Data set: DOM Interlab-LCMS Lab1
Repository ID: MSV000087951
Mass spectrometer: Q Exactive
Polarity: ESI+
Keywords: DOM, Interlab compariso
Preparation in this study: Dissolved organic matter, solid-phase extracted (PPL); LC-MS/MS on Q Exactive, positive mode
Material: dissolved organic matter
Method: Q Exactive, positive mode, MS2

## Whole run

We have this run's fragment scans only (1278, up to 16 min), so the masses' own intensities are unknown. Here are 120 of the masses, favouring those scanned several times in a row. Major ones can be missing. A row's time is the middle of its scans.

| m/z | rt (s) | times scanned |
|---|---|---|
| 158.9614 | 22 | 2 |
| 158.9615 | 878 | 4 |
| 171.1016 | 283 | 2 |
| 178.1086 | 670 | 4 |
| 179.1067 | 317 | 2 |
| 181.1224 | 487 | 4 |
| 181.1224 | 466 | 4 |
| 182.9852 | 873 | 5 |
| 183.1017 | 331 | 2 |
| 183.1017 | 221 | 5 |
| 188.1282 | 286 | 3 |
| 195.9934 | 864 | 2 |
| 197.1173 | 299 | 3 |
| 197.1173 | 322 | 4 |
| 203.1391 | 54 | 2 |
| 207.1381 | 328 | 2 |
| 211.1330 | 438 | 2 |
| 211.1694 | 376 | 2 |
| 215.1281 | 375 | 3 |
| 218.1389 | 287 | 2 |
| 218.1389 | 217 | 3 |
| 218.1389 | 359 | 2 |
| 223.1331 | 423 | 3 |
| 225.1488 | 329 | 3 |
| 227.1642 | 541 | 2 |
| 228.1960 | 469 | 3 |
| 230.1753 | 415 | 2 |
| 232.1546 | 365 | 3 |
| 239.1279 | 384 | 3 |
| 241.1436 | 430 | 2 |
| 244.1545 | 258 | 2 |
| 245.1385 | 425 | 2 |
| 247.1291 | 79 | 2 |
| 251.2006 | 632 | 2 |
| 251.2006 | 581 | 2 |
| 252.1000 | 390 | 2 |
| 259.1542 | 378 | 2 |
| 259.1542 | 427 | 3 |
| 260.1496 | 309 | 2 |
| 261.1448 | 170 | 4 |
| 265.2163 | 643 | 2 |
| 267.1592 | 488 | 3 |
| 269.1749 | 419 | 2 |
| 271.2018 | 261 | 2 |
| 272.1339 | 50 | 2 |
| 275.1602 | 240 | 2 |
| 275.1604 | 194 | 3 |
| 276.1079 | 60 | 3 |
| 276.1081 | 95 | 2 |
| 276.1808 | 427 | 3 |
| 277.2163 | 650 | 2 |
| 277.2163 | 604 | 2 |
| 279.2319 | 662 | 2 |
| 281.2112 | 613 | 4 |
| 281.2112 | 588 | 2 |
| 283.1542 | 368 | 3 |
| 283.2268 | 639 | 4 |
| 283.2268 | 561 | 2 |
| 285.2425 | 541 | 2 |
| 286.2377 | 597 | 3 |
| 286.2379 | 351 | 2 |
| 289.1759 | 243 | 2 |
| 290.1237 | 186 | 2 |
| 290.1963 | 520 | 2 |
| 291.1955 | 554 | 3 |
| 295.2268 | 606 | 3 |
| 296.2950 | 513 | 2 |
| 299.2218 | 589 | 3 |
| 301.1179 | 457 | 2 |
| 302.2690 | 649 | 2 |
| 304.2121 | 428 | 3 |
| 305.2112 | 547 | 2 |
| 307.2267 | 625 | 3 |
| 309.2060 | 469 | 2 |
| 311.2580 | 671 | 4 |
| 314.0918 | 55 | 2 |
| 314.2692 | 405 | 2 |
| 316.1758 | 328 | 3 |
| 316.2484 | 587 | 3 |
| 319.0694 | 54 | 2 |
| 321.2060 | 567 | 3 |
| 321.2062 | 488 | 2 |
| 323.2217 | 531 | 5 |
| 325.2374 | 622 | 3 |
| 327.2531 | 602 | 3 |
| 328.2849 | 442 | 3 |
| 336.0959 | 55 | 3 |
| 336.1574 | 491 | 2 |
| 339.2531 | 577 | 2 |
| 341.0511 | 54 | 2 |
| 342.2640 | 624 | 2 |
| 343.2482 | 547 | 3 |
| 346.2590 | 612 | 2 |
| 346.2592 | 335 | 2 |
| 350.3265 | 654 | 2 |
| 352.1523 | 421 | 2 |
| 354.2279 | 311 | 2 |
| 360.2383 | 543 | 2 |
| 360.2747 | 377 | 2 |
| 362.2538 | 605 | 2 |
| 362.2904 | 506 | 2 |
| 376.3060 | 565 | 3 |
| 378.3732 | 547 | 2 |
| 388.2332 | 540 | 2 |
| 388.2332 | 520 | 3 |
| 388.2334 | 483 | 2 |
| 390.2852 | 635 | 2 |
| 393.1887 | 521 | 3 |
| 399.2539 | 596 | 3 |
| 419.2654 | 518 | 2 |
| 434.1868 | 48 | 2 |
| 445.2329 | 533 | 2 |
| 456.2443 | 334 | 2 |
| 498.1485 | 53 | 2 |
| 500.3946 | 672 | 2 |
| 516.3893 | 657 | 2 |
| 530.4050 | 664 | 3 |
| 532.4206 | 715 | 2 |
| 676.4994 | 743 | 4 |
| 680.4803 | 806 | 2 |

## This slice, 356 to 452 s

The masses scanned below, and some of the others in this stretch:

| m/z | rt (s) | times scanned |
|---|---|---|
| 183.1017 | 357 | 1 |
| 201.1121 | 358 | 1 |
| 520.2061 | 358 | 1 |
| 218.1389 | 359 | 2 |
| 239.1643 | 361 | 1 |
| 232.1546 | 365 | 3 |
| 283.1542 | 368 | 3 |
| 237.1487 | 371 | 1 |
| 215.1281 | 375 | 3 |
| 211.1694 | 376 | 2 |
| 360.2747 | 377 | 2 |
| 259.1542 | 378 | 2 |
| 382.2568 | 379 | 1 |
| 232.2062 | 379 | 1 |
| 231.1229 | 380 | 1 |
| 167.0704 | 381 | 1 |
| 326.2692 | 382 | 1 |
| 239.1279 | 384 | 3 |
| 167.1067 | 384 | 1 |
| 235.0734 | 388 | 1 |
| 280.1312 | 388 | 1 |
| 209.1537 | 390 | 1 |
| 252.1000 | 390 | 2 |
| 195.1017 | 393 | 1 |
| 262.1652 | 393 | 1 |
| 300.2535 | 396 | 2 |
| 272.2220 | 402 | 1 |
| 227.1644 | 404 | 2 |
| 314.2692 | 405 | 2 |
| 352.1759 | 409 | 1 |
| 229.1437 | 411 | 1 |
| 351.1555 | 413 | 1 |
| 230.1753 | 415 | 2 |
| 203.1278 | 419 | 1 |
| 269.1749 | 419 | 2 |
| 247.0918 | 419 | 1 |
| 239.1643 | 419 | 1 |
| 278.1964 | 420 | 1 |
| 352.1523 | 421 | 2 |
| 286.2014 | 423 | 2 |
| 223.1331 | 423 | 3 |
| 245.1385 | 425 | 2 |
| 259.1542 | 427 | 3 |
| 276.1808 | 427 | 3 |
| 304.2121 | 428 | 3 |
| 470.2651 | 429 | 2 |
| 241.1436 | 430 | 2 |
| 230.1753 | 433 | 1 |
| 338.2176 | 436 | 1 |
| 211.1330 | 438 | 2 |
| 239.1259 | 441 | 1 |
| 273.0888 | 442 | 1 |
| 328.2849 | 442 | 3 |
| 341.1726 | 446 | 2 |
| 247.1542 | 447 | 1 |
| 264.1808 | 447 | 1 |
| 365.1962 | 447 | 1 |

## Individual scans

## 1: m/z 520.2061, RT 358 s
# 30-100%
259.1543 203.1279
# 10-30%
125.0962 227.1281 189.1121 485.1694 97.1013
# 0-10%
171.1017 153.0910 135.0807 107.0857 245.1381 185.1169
C19H38NO13S+; most likely C19H34O13S as [M+NH4]+. No structure assigned. Likely class: Glycerolipids.
Possible structures for C19H34O13S [M+NH4]+ (probability): COC(=O)CCCCCCCC(=O)OCC(O)COC1OC(CS(=O)(=O)O)C(O)C(O)C1O (in silico) 15% | COC(=O)CCCCCCCC(=O)OCC(CO)OC1OC(CS(=O)(=O)O)C(O)C(O)C1O (in silico) 3% | other 82%
Peaks: 97.1013 C7H13+ | 107.0857 C8H11+ | 125.0962 C8H13O+ | 135.0807 C9H11O+ | 153.0910 C9H13O2+ | 171.1017 C9H15O3+ | 185.1169 C10H17O3+ | 189.1121 C9H17O4+ | 203.1279 C10H19O4+ | 227.1281 C12H19O4+ | 245.1381 C12H21O5+ | 259.1543 C13H23O5+ | 485.1694 C19H33O12S+ (H2O + NH3 lost)

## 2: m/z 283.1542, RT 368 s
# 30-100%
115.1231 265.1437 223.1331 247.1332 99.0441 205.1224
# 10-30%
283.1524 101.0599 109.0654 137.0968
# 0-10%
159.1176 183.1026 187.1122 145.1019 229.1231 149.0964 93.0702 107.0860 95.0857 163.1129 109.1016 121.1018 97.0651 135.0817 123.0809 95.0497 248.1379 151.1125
C15H23O5+; most likely C15H22O5 as [M+H]+. No structure assigned.
Peaks: 93.0702 C7H9+ (C8H14O5 lost) | 95.0497 C6H7O+ (C9H16O4 lost) | 95.0857 C7H11+ (C8H12O5 lost) | 97.0651 C6H9O+ (C9H14O4 lost) | 99.0441 C5H7O2+ (C10H16O3 lost) | 101.0599 C5H9O2+ (C10H14O3 lost) | 107.0860 C8H11+ (C7H12O5 lost) | 109.0654 C7H9O+ (C8H14O4 lost) | 109.1016 C8H13+ (C7H10O5 lost) | 123.0809 C8H11O+ (C7H12O4 lost) | 137.0968 C9H13O+ (C6H10O4 lost) | 145.1019 C11H13+ (C4H10O5 lost) | 149.0964 C10H13O+ (C5H10O4 lost) | 151.1125 C10H15O+ (C5H8O4 lost) | 159.1176 C12H15+ (C3H8O5 lost) | 163.1129 C11H15O+ (C4H8O4 lost) | 183.1026 C10H15O3+ (C5H8O2 lost) | 187.1122 C13H15O+ | 205.1224 C13H17O2+ (C2H6O3 lost) | 223.1331 C13H19O3+ (C2H4O2 lost) | 229.1231 C15H17O2+ (3 H2O lost) | 247.1332 C15H19O3+ (2 H2O lost) | 265.1437 C15H21O4+ (H2O lost) | 283.1524 C15H23O5+ (precursor)

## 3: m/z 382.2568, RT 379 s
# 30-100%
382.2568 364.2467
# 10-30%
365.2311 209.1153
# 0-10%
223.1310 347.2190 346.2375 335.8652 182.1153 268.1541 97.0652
Best ion formula, uncertain: C19H37NNaO5+.
Peaks: 97.0652 C6H9O+ | 182.1153 C8H17NNaO2+ | 209.1153 C10H18NaO3+ (C9H19NO2 lost) | 223.1310 C11H20NaO3+ (C8H17NO2 lost) | 364.2467 C19H35NNaO4+ (H2O lost) | 365.2311 C19H34NaO5+ (NH3 lost) | 382.2568 C19H37NNaO5+ (precursor)

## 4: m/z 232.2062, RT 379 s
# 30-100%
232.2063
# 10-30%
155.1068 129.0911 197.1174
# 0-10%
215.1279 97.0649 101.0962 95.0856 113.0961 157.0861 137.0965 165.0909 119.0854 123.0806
Low-mass fragments fit 95.0856 C7H11+.

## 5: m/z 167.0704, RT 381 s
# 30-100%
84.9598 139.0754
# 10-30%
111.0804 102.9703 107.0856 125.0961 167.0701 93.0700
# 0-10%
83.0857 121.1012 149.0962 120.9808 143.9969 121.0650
The ion is C9H11O3+.

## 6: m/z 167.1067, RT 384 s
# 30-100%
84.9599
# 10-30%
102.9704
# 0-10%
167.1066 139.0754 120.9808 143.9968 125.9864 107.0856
Best ion formula, uncertain: C10H15O2+. Some main peaks are unassigned, so the spectrum may be mixed.

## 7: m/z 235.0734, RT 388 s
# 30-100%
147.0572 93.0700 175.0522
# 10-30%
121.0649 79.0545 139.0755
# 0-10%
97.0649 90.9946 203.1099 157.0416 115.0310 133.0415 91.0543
Best ion formula, uncertain: C10H16ClO4+.
Peaks: 79.0545 C6H7+ (C4H9ClO4 lost) | 90.9946 C3H4ClO+ (C7H12O3 lost) | 91.0543 C7H7+ | 93.0700 C7H9+ (C3H7ClO4 lost) | 97.0649 C6H9O+ (C4H7ClO3 lost) | 115.0310 C6H8Cl+ (C4H8O4 lost) | 121.0649 C8H9O+ | 133.0415 C6H10ClO+ (C4H6O3 lost) | 139.0755 C8H11O2+ (C2H5ClO2 lost) | 147.0572 C7H12ClO+ (C3H4O3 lost) | 157.0416 C8H10ClO+ (C2H6O3 lost) | 175.0522 C8H12ClO2+ (C2H4O2 lost)

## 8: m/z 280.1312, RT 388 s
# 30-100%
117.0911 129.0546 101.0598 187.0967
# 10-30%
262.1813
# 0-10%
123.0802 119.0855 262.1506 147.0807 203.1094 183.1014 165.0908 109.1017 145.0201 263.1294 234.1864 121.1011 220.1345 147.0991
Low-mass fragments fit 129.0546 C6H9O3+, 123.0802 C8H11O+, 119.0855 C9H11+, 117.0911 C6H13O2+, 109.1017 C8H13+, 101.0598 C5H9O2+. Candidate ion formulas, none certain: C11H23NO5P+ 0.50.

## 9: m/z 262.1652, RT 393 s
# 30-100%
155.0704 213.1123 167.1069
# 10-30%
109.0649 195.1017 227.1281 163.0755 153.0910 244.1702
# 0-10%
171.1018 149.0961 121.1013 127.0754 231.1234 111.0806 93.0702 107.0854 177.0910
C12H24NO5+; most likely C12H20O5 as [M+NH4]+. No structure assigned.
Peaks: 93.0702 C7H9+ | 107.0854 C8H11+ | 109.0649 C7H9O+ | 111.0806 C7H11O+ (C5H13NO4 lost) | 127.0754 C7H11O2+ (C5H13NO3 lost) | 149.0961 C10H13O+ | 153.0910 C9H13O2+ | 163.0755 C10H11O2+ | 167.1069 C10H15O2+ | 171.1018 C9H15O3+ (C3H9NO2 lost) | 177.0910 C11H13O2+ | 195.1017 C11H15O3+ | 213.1123 C11H17O4+ | 227.1281 C12H19O4+ (H2O + NH3 lost) | 231.1234 C11H19O5+ (CH5N lost)

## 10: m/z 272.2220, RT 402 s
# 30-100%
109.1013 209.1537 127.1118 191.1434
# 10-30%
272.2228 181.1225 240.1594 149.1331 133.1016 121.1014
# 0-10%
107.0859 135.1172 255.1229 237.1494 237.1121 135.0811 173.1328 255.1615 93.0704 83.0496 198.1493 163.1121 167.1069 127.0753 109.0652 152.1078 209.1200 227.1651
C15H30NO3+; most likely C15H26O3 as [M+NH4]+. No structure assigned.
Peaks: 83.0496 C5H7O+ (C10H23NO2 lost) | 93.0704 C7H9+ | 107.0859 C8H11+ | 109.0652 C7H9O+ | 109.1013 C8H13+ (C7H17NO3 lost) | 127.0753 C7H11O2+ (C8H19NO lost) | 127.1118 C8H15O+ (C7H15NO2 lost) | 133.1016 C10H13+ | 135.0811 C9H11O+ | 135.1172 C10H15+ | 149.1331 C11H17+ | 173.1328 C13H17+ | 191.1434 C13H19O+ | 198.1493 C11H20NO2+ (C4H10O lost) | 209.1537 C13H21O2+ | 227.1651 C13H23O3+ (C2H7N lost) | 272.2228 C15H30NO3+ (precursor)

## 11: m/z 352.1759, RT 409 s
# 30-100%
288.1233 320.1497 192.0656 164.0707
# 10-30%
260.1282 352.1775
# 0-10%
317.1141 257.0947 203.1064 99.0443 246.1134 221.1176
C18H26NO6+; most likely C18H25NO6 as [M+H]+. No structure assigned.
Peaks: 99.0443 C5H7O2+ | 164.0707 C9H10NO2+ (C9H16O4 lost) | 192.0656 C10H10NO3+ (C8H16O3 lost) | 203.1064 C13H15O2+ (C5H11NO4 lost) | 221.1176 C13H17O3+ (C5H9NO3 lost) | 246.1134 C14H16NO3+ (C4H10O3 lost) | 260.1282 C15H18NO3+ (C3H8O3 lost) | 288.1233 C16H18NO4+ | 320.1497 C17H22NO5+ (CH4O lost) | 352.1775 C18H26NO6+ (precursor)

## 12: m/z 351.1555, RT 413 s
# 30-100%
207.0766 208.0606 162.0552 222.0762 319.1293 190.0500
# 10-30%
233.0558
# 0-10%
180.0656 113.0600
Best ion formula, uncertain: C17H23N2O6+.
Peaks: 113.0600 C6H9O2+ | 162.0552 C9H8NO2+ (C8H15NO4 lost) | 180.0656 C9H10NO3+ (C8H13NO3 lost) | 190.0500 C10H8NO3+ (C7H15NO3 lost) | 207.0766 C10H11N2O3+ (C7H12O3 lost) | 208.0606 C10H10NO4+ (C7H13NO2 lost) | 222.0762 C11H12NO4+ (C6H11NO2 lost) | 233.0558 C11H9N2O4+ (C6H14O2 lost) | 319.1293 C16H19N2O5+ (CH4O lost)

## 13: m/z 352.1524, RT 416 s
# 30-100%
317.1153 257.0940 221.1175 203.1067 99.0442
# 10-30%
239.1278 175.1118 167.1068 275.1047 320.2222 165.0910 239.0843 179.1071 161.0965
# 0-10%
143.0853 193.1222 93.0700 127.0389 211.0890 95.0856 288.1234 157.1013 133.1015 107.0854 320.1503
Best ion formula, uncertain: C15H27ClNO6+.
Peaks: 93.0700 C7H9+ | 95.0856 C7H11+ | 99.0442 C5H7O2+ | 107.0854 C8H11+ | 127.0389 C6H7O3+ | 133.1015 C10H13+ | 143.0853 C11H11+ | 157.1013 C12H13+ | 161.0965 C11H13O+ | 165.0910 C10H13O2+ | 167.1068 C10H15O2+ (C5H12ClNO4 lost) | 175.1118 C12H15O+ | 179.1071 C11H15O2+ | 193.1222 C12H17O2+ | 203.1067 C13H15O2+ | 211.0890 C12H16ClO+ | 221.1175 C13H17O3+ | 239.0843 C13H16ClO2+ | 239.1278 C13H19O4+ | 257.0940 C13H18ClO3+ | 275.1047 C13H20ClO4+ (C2H7NO2 lost) | 317.1153 C15H22ClO5+ (H2O + NH3 lost)

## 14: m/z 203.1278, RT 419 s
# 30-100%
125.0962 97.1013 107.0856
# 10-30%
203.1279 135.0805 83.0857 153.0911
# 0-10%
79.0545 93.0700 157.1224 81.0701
Tentatively COC(=O)CCCCCCCC(=O)O or a related isomer (C10H18O4, [M+H]+).
Possible structures for C10H18O4 [M+H]+ (probability): COC(=O)CCCCCCCC(=O)O 46% | Sebacic acid, O=C(O)CCCCCCCCC(=O)O 9% | other 45%
Peaks: 79.0545 C6H7+ | 81.0701 C6H9+ (C4H10O4 lost) | 83.0857 C6H11+ (C4H8O4 lost) | 93.0700 C7H9+ | 97.1013 C7H13+ (C3H6O4 lost) | 107.0856 C8H11+ | 125.0962 C8H13O+ (C2H6O3 lost) | 135.0805 C9H11O+ | 153.0911 C9H13O2+ | 157.1224 C9H17O2+ (CH2O2 lost) | 203.1279 C10H19O4+ (precursor)

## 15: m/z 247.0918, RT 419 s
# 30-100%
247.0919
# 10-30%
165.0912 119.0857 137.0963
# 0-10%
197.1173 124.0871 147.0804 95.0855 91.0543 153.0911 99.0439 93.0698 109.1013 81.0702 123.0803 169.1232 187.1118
Appears at about the same time as scan 14, and together they fit one molecule, C10H18O4, as [M+H]+ there and [M+2Na-H]+ here. From this scan alone: Low-mass fragments fit 124.0871 C6H10N3+, 119.0857 C9H11+, 99.0439 C5H7O2+, 95.0855 C7H11+, 93.0698 C7H9+, 91.0543 C7H7+, 81.0702 C6H9+.

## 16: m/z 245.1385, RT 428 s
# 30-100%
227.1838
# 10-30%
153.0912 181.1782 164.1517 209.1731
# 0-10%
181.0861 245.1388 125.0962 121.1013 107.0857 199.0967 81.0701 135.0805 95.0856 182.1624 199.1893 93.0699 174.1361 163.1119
The ion is C12H21O5+. A better scan would help confirm this. Some main peaks are unassigned, so the spectrum may be mixed.

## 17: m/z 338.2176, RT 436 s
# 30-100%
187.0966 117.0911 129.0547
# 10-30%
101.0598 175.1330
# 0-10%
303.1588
C15H32NO7+; most likely C15H28O7 as [M+NH4]+. No structure assigned.
Peaks: 101.0598 C5H9O2+ | 117.0911 C6H13O2+ | 129.0547 C6H9O3+ | 175.1330 C9H19O3+ (C6H13NO4 lost)

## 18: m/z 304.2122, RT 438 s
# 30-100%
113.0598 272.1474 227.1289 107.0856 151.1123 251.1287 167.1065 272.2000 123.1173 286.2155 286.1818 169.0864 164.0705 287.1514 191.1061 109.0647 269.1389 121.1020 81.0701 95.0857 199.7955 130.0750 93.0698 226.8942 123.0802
Best ion formula, uncertain: C15H30NO5+. This spectrum alone may not be enough to confirm it.
Peaks: 81.0701 C6H9+ | 93.0698 C7H9+ | 95.0857 C7H11+ | 107.0856 C8H11+ | 109.0647 C7H9O+ | 113.0598 C6H9O2+ (C9H21NO3 lost) | 123.0802 C8H11O+ | 123.1173 C9H15+ (C6H15NO5 lost) | 151.1123 C10H15O+ | 164.0705 C9H10NO2+ | 167.1065 C10H15O2+ | 191.1061 C12H15O2+ | 227.1289 C12H19O4+

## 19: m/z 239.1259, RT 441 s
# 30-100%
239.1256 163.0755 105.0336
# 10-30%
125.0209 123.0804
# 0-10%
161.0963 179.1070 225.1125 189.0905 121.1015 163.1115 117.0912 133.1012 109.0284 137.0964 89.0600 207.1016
Low-mass fragments fit 163.1115 C11H15O+, 133.1012 C10H13+, 123.0804 C8H11O+, 117.0912 C6H13O2+.

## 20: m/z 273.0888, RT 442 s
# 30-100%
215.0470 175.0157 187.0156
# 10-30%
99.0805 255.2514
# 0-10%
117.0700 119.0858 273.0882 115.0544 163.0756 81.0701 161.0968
Best ion formula, uncertain: C12H18O5P+.
Peaks: 81.0701 C6H9+ (C6H9O5P lost) | 99.0805 C6H11O+ (C6H7O4P lost) | 115.0544 C9H7+ | 117.0700 C9H9+ (C3H9O5P lost) | 119.0858 C9H11+ (C3H7O5P lost) | 161.0968 C11H13O+ (CH5O4P lost) | 163.0756 C10H11O2+ (C2H7O3P lost) | 175.0157 C6H8O4P+ (C6H10O lost) | 187.0156 C7H8O4P+ (C5H10O lost) | 215.0470 C9H12O4P+ (C3H6O lost) | 273.0882 C12H18O5P+ (precursor)

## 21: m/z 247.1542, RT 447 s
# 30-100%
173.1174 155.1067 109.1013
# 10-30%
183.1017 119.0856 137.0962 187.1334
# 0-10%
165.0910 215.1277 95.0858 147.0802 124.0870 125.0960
Tentatively dimethyl 2-hydroxydecanedioate, COC(=O)CCCCCCCC(O)C(=O)OC or a related isomer (C12H22O5, [M+H]+).
Possible structures for C12H22O5 [M+H]+ (probability): dimethyl 2-hydroxydecanedioate, COC(=O)CCCCCCCC(O)C(=O)OC 35% | other 65%
Peaks: 95.0858 C7H11+ (C5H12O5 lost) | 109.1013 C8H13+ (C4H10O5 lost) | 119.0856 C9H11+ | 125.0960 C8H13O+ (C4H10O4 lost) | 137.0962 C9H13O+ | 147.0802 C10H11O+ | 155.1067 C9H15O2+ (C3H8O3 lost) | 165.0910 C10H13O2+ | 173.1174 C9H17O3+ (C3H6O2 lost) | 183.1017 C10H15O3+ | 187.1334 C10H19O3+ (C2H4O2 lost) | 215.1277 C11H19O4+ (CH4O lost)

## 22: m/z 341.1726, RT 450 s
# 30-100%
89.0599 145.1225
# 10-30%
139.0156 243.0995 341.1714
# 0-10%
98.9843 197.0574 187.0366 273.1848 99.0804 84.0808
Best ion formula, uncertain: C14H30O7P+.
Peaks: 89.0599 C4H9O2+ | 98.9843 H4O4P+ | 99.0804 C6H11O+ | 139.0156 C3H8O4P+ | 145.1225 C8H17O2+ (C6H13O5P lost) | 187.0366 C4H12O6P+ (C10H18O lost) | 197.0574 C6H14O5P+ (C8H16O2 lost) | 243.0995 C8H20O6P+ (C6H10O lost) | 341.1714 C14H30O7P+ (precursor)

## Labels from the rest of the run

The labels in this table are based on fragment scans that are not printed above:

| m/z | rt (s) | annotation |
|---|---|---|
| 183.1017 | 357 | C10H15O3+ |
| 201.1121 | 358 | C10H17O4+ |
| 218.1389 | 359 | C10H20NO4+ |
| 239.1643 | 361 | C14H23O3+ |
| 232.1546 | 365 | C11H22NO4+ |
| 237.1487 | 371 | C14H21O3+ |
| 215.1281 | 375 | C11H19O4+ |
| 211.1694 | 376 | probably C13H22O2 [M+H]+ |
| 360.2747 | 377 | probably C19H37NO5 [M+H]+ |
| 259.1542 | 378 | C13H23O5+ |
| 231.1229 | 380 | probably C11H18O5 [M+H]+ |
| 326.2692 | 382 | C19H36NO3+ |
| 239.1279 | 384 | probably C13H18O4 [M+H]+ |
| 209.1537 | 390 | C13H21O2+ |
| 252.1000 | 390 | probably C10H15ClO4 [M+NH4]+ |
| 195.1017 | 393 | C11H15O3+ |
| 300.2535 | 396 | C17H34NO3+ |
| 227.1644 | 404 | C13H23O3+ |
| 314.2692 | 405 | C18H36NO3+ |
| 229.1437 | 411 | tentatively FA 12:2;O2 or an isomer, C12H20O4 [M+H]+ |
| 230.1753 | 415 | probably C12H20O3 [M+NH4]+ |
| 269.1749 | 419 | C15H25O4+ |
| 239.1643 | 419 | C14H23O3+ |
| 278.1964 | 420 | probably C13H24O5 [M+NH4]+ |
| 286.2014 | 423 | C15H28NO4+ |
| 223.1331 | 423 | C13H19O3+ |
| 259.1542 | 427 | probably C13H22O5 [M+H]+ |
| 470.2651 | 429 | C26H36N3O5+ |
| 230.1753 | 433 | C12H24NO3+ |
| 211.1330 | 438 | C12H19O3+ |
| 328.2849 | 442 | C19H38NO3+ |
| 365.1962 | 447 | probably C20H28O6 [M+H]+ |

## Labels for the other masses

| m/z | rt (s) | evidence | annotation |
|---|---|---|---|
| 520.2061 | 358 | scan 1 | probably C19H34O13S [M+NH4]+ |
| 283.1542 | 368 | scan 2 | probably C15H22O5 [M+H]+ |
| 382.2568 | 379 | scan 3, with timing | probably [M+Na]+ of the molecule that gives 360.2747 (C19H37NO5) |
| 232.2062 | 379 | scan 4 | no label |
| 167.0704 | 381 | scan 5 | probably C9H11O3+ |
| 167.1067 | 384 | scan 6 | tentatively C10H15O2+ (the spectrum may be mixed) |
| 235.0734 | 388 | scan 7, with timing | probably [M+H]+ of the molecule that gives 252.1000 (C10H15ClO4) |
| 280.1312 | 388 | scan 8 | no label |
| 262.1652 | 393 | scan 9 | probably C12H20O5 [M+NH4]+ |
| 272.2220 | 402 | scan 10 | probably C15H26O3 [M+NH4]+ |
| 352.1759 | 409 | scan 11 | probably C18H25NO6 [M+H]+ |
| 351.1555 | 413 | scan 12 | tentatively C17H23N2O6+ |
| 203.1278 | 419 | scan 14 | tentatively COC(=O)CCCCCCCC(=O)O or an isomer, C10H18O4 [M+H]+ |
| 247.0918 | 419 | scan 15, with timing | probably [M+2Na-H]+ of the molecule that gives 203.1278 (tentatively COC(=O)CCCCCCCC(=O)O or an isomer) |
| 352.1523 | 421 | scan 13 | tentatively C15H27ClNO6+ |
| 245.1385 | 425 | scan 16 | probably C12H21O5+ (the spectrum may be mixed) |
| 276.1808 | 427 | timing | probably [M+NH4]+ of the molecule that gives 259.1542 (C13H22O5) |
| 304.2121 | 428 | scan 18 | tentatively C15H30NO5+ |
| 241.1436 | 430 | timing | probably [M+H-H2O]+ of the molecule that gives 259.1542 (C13H22O5) |
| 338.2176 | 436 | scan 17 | probably C15H28O7 [M+NH4]+ |
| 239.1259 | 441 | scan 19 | no label |
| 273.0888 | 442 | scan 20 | tentatively C12H18O5P+ |
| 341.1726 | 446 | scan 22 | tentatively C14H30O7P+ |
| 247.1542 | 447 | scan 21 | tentatively dimethyl 2-hydroxydecanedioate or an isomer, C12H22O5 [M+H]+ |
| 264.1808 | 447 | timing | probably [M+NH4]+ of the molecule that gives 247.1542 (tentatively dimethyl 2-hydroxydecanedioate or an isomer) |

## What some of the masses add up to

- At 377 s, 2 masses probably come from one molecule, C19H37NO5: 360.2747 [M+H]+ and 382.2568 [M+Na]+.
- At 390 s, 2 masses probably come from one molecule, C10H15ClO4: 252.1000 [M+NH4]+ and 235.0734 [M+H]+.
- At 419 s, 2 masses probably come from one molecule, tentatively COC(=O)CCCCCCCC(=O)O or an isomer (C10H18O4): 203.1278 [M+H]+ and 247.0918 [M+2Na-H]+.
- At 427 s, 3 masses probably come from one molecule, C13H22O5: 259.1542 [M+H]+, 276.1808 [M+NH4]+ and 241.1436 [M+H-H2O]+.
- At 447 s, 2 masses probably come from one molecule, tentatively dimethyl 2-hydroxydecanedioate or an isomer (C12H22O5): 247.1542 [M+H]+ and 264.1808 [M+NH4]+.